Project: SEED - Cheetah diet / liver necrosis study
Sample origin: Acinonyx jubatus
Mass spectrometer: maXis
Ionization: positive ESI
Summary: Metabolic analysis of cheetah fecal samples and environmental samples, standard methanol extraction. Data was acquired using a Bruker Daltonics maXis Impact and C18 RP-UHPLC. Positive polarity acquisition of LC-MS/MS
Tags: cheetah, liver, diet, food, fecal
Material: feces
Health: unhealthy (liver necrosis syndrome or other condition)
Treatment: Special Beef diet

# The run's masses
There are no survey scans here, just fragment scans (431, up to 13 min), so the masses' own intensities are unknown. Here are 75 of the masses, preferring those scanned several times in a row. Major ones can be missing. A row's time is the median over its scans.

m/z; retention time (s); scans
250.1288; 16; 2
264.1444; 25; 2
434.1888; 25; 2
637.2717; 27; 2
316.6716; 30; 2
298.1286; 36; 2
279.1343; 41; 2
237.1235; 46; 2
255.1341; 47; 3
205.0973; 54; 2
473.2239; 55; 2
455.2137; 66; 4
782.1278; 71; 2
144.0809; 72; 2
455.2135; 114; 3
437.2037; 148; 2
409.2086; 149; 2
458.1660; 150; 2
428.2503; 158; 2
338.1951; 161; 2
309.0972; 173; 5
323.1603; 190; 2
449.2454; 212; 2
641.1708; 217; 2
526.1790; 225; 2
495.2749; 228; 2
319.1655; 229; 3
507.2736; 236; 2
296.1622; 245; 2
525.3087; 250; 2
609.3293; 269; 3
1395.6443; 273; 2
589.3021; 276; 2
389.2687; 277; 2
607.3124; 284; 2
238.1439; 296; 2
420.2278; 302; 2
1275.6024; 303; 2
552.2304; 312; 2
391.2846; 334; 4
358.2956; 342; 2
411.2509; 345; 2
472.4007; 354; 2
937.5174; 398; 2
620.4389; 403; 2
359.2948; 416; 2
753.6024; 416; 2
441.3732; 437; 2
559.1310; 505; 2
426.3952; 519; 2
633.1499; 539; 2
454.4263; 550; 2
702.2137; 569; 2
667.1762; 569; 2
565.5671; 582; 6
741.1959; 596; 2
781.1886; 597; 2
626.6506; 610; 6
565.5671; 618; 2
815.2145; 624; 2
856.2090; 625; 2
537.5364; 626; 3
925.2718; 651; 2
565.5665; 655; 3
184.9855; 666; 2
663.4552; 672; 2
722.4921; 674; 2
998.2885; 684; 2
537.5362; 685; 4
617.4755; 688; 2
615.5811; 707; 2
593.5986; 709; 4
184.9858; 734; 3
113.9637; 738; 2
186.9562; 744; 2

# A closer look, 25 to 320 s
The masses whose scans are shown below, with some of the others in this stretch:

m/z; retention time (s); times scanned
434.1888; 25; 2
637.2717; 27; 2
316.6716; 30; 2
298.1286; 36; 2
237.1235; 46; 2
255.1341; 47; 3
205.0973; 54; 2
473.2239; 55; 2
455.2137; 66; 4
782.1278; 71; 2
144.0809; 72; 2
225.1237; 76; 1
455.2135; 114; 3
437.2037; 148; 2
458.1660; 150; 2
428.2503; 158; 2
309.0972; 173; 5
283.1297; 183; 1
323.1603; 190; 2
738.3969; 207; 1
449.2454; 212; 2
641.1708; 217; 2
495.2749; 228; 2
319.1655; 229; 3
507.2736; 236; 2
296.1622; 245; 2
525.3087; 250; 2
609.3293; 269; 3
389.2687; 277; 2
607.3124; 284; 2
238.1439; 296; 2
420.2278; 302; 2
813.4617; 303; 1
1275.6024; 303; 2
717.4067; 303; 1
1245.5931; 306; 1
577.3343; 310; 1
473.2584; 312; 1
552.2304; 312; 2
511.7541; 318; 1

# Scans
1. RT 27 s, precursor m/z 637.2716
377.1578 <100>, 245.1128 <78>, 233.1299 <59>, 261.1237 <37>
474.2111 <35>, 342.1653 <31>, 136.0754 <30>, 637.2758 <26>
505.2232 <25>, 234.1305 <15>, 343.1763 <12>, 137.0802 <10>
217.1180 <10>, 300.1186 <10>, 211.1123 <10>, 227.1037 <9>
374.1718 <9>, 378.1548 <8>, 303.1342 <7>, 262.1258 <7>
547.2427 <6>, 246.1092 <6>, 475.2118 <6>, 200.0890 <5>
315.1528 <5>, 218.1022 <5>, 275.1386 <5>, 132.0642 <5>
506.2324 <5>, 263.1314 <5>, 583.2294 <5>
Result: C29H41N4O12+; most likely C29H40N4O12 as [M+H]+. No structure assigned. (p = 0.73).
Peak formulas, by exact mass: m/z 637.2758 C29H41N4O12+ (precursor); m/z 505.2232 C28H31N3O6+•; m/z 378.1548 C19H24NO7+; m/z 377.1578 C18H23N3O6+•; m/z 374.1718 C19H24N3O5+; m/z 342.1653 C15H24N3O6+; m/z 303.1342 C16H19N2O4+; m/z 300.1186 C12H18N3O6+; m/z 275.1386 C15H19N2O3+; m/z 261.1237 C14H17N2O3+; m/z 246.1092 C9H16N3O5+; m/z 245.1128 C10H17N2O5+; m/z 227.1037 C10H15N2O4+; m/z 218.1022 C9H16NO5+; m/z 217.1180 C9H17N2O4+; m/z 211.1123 C15H15O+; m/z 136.0754 C8H10NO+

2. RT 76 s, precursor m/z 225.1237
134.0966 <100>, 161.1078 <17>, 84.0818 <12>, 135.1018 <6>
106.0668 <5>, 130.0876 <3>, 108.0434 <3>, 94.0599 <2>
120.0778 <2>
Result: Best ion formula, uncertain: C11H17N2O3+. (p = 0.63).
Peak formulas, by exact mass: m/z 161.1078 C10H13N2+; m/z 134.0966 C9H12N+; m/z 84.0818 C5H10N+

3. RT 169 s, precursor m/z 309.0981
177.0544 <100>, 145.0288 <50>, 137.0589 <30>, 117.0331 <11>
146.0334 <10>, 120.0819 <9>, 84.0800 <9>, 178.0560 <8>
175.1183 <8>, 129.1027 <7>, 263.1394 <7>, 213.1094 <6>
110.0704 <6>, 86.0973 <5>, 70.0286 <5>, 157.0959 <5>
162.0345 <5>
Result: Formula candidates: C16H13N4O3+ 0.38. Fragments with one fitting formula: 129.1027 C6H13N2O+, 70.0286 C3H4NO+.

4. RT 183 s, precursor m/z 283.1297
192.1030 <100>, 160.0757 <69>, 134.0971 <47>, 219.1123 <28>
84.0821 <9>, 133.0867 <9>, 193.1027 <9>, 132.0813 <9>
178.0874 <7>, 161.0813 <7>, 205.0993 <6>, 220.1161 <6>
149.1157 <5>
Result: Fragments with one fitting formula: 134.0971 C9H12N+, 133.0867 C6H13O3+, 132.0813 C9H10N+.

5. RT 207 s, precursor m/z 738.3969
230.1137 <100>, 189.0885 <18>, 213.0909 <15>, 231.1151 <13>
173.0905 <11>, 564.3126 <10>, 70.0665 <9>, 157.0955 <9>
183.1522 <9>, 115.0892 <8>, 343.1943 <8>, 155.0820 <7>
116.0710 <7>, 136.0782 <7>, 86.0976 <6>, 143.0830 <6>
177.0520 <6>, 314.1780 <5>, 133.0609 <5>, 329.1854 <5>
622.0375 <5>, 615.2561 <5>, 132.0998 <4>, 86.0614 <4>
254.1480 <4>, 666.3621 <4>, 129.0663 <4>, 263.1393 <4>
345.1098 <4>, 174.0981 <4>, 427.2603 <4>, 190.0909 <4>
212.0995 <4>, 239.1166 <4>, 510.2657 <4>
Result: Fragments with one fitting formula: 155.0820 C7H11N2O2+, 116.0710 C5H10NO2+.

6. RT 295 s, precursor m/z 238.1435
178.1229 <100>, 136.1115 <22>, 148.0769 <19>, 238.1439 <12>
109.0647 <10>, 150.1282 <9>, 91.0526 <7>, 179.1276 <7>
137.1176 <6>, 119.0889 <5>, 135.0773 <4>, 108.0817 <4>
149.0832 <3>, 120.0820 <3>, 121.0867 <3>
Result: C13H20NO3+; most likely C13H19NO3 as [M+H]+. No structure assigned. (p = 0.85).
Peak formulas, by exact mass: m/z 238.1439 C13H20NO3+ (precursor); m/z 178.1229 C11H16NO+; m/z 150.1282 C10H16N+; m/z 148.0769 C9H10NO+; m/z 136.1115 C9H14N+; m/z 109.0647 C7H9O+

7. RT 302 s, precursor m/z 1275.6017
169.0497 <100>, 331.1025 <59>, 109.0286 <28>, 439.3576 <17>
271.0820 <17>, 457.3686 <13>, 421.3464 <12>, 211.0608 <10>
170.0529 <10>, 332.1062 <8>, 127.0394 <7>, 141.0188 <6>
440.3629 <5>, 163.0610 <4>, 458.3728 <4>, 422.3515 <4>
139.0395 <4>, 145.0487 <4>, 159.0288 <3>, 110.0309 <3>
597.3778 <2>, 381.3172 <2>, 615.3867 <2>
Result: [M+H]+ of C61H94O28; probably Soyasaponin Af, CC(=O)OCC1OC(OC2C(O)COC(OC3C(O)C(C)(C)CC4C5=CCC6C7(C)CCC(OC8OC(C(=O)O)C(O)C(O)C8OC8OC(CO)C(O)C(O)C8O)C(C)(CO)C7CCC6(C)C5(C)CCC43C)C2O)C(OC(C)=O)C(OC(C)=O)C1OC(C)=O or a near isomer. (p = 0.78). Class: Organooxygen compounds.
Peak formulas, by exact mass: m/z 457.3686 C30H49O3+; m/z 439.3576 C30H47O2+; m/z 421.3464 C30H45O+; m/z 331.1025 C14H19O9+; m/z 271.0820 C12H15O7+; m/z 211.0608 C10H11O5+; m/z 169.0497 C8H9O4+; m/z 163.0610 C6H11O5+; m/z 141.0188 C6H5O4+; m/z 127.0394 C6H7O3+; m/z 109.0286 C6H5O2+

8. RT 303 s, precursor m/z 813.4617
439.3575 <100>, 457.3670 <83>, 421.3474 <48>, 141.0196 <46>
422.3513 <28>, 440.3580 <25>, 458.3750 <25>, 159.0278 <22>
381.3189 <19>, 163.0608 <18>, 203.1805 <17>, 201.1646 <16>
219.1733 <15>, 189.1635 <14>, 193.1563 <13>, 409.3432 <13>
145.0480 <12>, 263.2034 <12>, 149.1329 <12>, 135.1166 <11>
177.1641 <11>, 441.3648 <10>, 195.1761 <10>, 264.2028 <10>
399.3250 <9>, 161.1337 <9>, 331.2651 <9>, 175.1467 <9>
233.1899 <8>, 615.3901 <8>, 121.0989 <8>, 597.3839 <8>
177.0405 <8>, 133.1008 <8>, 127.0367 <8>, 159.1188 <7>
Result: Tentatively Kudzusaponin SA1, CC1(C)CC2C3=CCC4C5(C)CCC(OC6OC(C(=O)O)C(O)C(O)C6OC6OC(CO)C(O)C(O)C6O)C(C)(CO)C5CCC4(C)C3(C)CCC2(C)C(O)C1O or a related isomer (C42H68O15, [M+H]+). (p = 0.52).
Candidates for C42H68O15 [M+H]+, with the chance of each: Kudzusaponin SA1, CC1(C)CC2C3=CCC4C5(C)CCC(OC6OC(C(=O)O)C(O)C(O)C6OC6OC(CO)C(O)C(O)C6O)C(C)(CO)C5CCC4(C)C3(C)CCC2(C)C(O)C1O (0.35); CC1(CO)CCC2(CO)C(O)CC3(C)C(=CCC4C5(C)CCC(OC6OC(C(=O)O)C(O)C(OC7OC(CO)C(O)C(O)C7O)C6O)C(C)(C)C5CCC43C)C2C1 (0.04); CC1(CO)CC(O)C2(C)CCC3(C)C(=CCC4C5(C)CCC(OC6OC(C(=O)O)C(O)C(O)C6OC6OC(CO)C(O)C(O)C6O)C(C)(CO)C5CCC43C)C2C1 (0.04); other (0.57)
Peak formulas, by exact mass: m/z 615.3901 C36H55O8+; m/z 597.3839 C29H57O12+; m/z 458.3750 C30H50O3+•; m/z 457.3670 C30H49O3+; m/z 439.3575 C30H47O2+; m/z 421.3474 C30H45O+; m/z 399.3250 C27H43O2+; m/z 233.1899 C16H25O+; m/z 203.1805 C15H23+; m/z 201.1646 C15H21+; m/z 189.1635 C14H21+; m/z 177.1641 C13H21+; m/z 177.0405 C6H9O6+; m/z 163.0608 C6H11O5+; m/z 161.1337 C12H17+; m/z 149.1329 C11H17+; m/z 135.1166 C10H15+; m/z 133.1008 C10H13+

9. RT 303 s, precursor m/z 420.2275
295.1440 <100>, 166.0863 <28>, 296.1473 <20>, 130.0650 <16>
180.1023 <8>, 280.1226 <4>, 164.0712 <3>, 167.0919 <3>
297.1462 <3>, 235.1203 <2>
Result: Best ion formula, uncertain: C25H30N3O3+. (p = 0.61).
Peak formulas, by exact mass: m/z 295.1440 C18H19N2O2+; m/z 180.1023 C10H14NO2+; m/z 166.0863 C9H12NO2+; m/z 130.0650 C9H8N+

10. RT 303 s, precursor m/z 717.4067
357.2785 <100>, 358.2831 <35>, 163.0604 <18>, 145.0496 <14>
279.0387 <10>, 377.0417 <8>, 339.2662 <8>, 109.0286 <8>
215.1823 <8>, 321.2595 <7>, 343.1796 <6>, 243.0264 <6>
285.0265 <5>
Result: Best ion formula, uncertain: C36H61O14+. Another ion of the same compound would help confirm this. (p = 0.73).
Peak formulas, by exact mass: m/z 357.2785 C24H37O2+; m/z 321.2595 C24H33+; m/z 163.0604 C6H11O5+; m/z 145.0496 C6H9O4+; m/z 109.0286 C6H5O2+

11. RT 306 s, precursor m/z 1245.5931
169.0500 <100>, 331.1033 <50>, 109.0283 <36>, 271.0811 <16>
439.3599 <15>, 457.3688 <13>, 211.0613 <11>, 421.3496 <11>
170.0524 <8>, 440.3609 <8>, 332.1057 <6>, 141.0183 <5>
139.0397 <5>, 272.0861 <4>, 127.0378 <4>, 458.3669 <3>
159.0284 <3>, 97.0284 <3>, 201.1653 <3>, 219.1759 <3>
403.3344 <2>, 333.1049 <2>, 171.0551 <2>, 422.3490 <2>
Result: Tentatively Soyasaponin Ah, CC(=O)OCC1OC(OC2C(O)COC(OC3C(O)C(C)(C)CC4C5=CCC6C7(C)CCC(OC8OC(C(=O)O)C(O)C(O)C8OC8OCC(O)C(O)C8O)C(C)(CO)C7CCC6(C)C5(C)CCC43C)C2O)C(OC(C)=O)C(OC(C)=O)C1OC(C)=O or a related isomer (C60H92O27, [M+H]+). (p = 0.69). Class: Prenol lipids.
Peak formulas, by exact mass: m/z 457.3688 C30H49O3+; m/z 331.1033 C14H19O9+; m/z 271.0811 C12H15O7+; m/z 211.0613 C10H11O5+; m/z 169.0500 C8H9O4+; m/z 141.0183 C6H5O4+; m/z 139.0397 C7H7O3+; m/z 109.0283 C6H5O2+

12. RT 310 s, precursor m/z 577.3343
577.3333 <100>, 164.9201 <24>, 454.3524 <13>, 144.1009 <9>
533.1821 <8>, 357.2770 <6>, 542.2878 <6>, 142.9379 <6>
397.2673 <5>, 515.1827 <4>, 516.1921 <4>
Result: Ion formula C30H50NaO9+; adduct and structure open. Another ion of the same compound would help confirm this.

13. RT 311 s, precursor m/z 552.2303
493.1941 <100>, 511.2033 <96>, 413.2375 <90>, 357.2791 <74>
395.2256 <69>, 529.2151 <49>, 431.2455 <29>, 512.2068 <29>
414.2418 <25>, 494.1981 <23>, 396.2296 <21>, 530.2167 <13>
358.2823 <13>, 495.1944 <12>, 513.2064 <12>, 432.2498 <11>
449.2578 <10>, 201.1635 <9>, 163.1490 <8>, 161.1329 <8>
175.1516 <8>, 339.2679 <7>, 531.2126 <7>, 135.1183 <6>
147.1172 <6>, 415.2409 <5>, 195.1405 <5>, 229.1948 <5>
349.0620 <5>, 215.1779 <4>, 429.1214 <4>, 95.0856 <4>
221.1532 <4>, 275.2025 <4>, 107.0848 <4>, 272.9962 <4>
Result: Fragments with one fitting formula: 163.1490 C12H19+, 161.1329 C12H17+, 147.1172 C11H15+.

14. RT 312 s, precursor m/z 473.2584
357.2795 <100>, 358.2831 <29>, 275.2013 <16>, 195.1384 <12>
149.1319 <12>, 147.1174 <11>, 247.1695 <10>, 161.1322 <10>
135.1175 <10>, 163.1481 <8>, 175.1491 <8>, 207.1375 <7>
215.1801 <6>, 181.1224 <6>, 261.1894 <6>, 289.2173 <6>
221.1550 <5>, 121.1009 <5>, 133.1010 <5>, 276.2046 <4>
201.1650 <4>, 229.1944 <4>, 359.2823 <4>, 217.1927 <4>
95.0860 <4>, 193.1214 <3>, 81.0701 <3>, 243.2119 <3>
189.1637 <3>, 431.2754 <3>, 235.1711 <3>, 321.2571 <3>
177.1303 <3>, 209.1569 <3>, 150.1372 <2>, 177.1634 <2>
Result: Ion formula C24H41O7S+; adduct and structure open.

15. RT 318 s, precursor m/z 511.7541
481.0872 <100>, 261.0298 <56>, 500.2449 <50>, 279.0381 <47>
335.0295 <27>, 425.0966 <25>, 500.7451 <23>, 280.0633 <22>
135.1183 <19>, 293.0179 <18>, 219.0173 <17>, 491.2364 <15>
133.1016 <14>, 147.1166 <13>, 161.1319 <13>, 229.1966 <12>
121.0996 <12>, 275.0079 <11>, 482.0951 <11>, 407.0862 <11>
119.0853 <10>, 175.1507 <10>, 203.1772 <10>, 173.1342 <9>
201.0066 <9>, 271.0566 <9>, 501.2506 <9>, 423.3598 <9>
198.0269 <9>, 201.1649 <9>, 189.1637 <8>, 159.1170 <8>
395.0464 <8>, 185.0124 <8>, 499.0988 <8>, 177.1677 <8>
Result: Fragments with one fitting formula: 159.1170 C12H15+, 147.1166 C11H15+, 133.1016 C10H13+, 119.0853 C9H11+.

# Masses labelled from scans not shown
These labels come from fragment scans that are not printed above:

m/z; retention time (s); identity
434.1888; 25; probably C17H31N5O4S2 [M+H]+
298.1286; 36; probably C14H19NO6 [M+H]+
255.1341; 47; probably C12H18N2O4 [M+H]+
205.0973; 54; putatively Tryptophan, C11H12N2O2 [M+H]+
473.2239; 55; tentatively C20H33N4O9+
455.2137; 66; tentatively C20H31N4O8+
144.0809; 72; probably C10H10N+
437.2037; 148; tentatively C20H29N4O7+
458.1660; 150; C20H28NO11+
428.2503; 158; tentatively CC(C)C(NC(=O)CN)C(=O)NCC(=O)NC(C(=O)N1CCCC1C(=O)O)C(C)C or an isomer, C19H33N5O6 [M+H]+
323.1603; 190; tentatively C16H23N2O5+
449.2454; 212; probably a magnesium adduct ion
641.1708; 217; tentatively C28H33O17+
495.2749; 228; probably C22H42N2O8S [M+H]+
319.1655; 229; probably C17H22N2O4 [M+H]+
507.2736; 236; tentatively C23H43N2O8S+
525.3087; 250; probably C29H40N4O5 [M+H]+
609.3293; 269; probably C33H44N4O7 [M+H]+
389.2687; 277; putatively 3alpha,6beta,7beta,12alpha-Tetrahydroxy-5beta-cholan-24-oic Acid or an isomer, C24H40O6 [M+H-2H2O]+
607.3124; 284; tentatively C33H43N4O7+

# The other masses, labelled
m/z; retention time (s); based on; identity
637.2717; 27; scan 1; probably C29H40N4O12 [M+H]+
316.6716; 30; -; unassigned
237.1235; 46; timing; probably [M+H-H2O]+ of the molecule that gives 255.1341 (C12H18N2O4)
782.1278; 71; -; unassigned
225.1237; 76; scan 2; tentatively C11H17N2O3+
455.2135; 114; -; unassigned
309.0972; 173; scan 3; unassigned
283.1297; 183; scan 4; unassigned
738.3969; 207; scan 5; unassigned
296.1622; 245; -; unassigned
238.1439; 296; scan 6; probably C13H19NO3 [M+H]+
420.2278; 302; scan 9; tentatively C25H30N3O3+
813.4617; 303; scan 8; tentatively Kudzusaponin SA1 or an isomer, C42H68O15 [M+H]+
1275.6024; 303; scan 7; likely Soyasaponin Af or an isomer, C61H94O28 [M+H]+
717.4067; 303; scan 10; tentatively C36H61O14+
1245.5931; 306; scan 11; tentatively Soyasaponin Ah or an isomer, C60H92O27 [M+H]+
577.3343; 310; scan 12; probably C30H50NaO9+
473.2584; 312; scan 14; probably C24H41O7S+
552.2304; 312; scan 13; unassigned
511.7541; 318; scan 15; unassigned

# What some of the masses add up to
- At 47 s, 2 masses probably come from one molecule, C12H18N2O4: 255.1341 [M+H]+ and 237.1235 [M+H-H2O]+.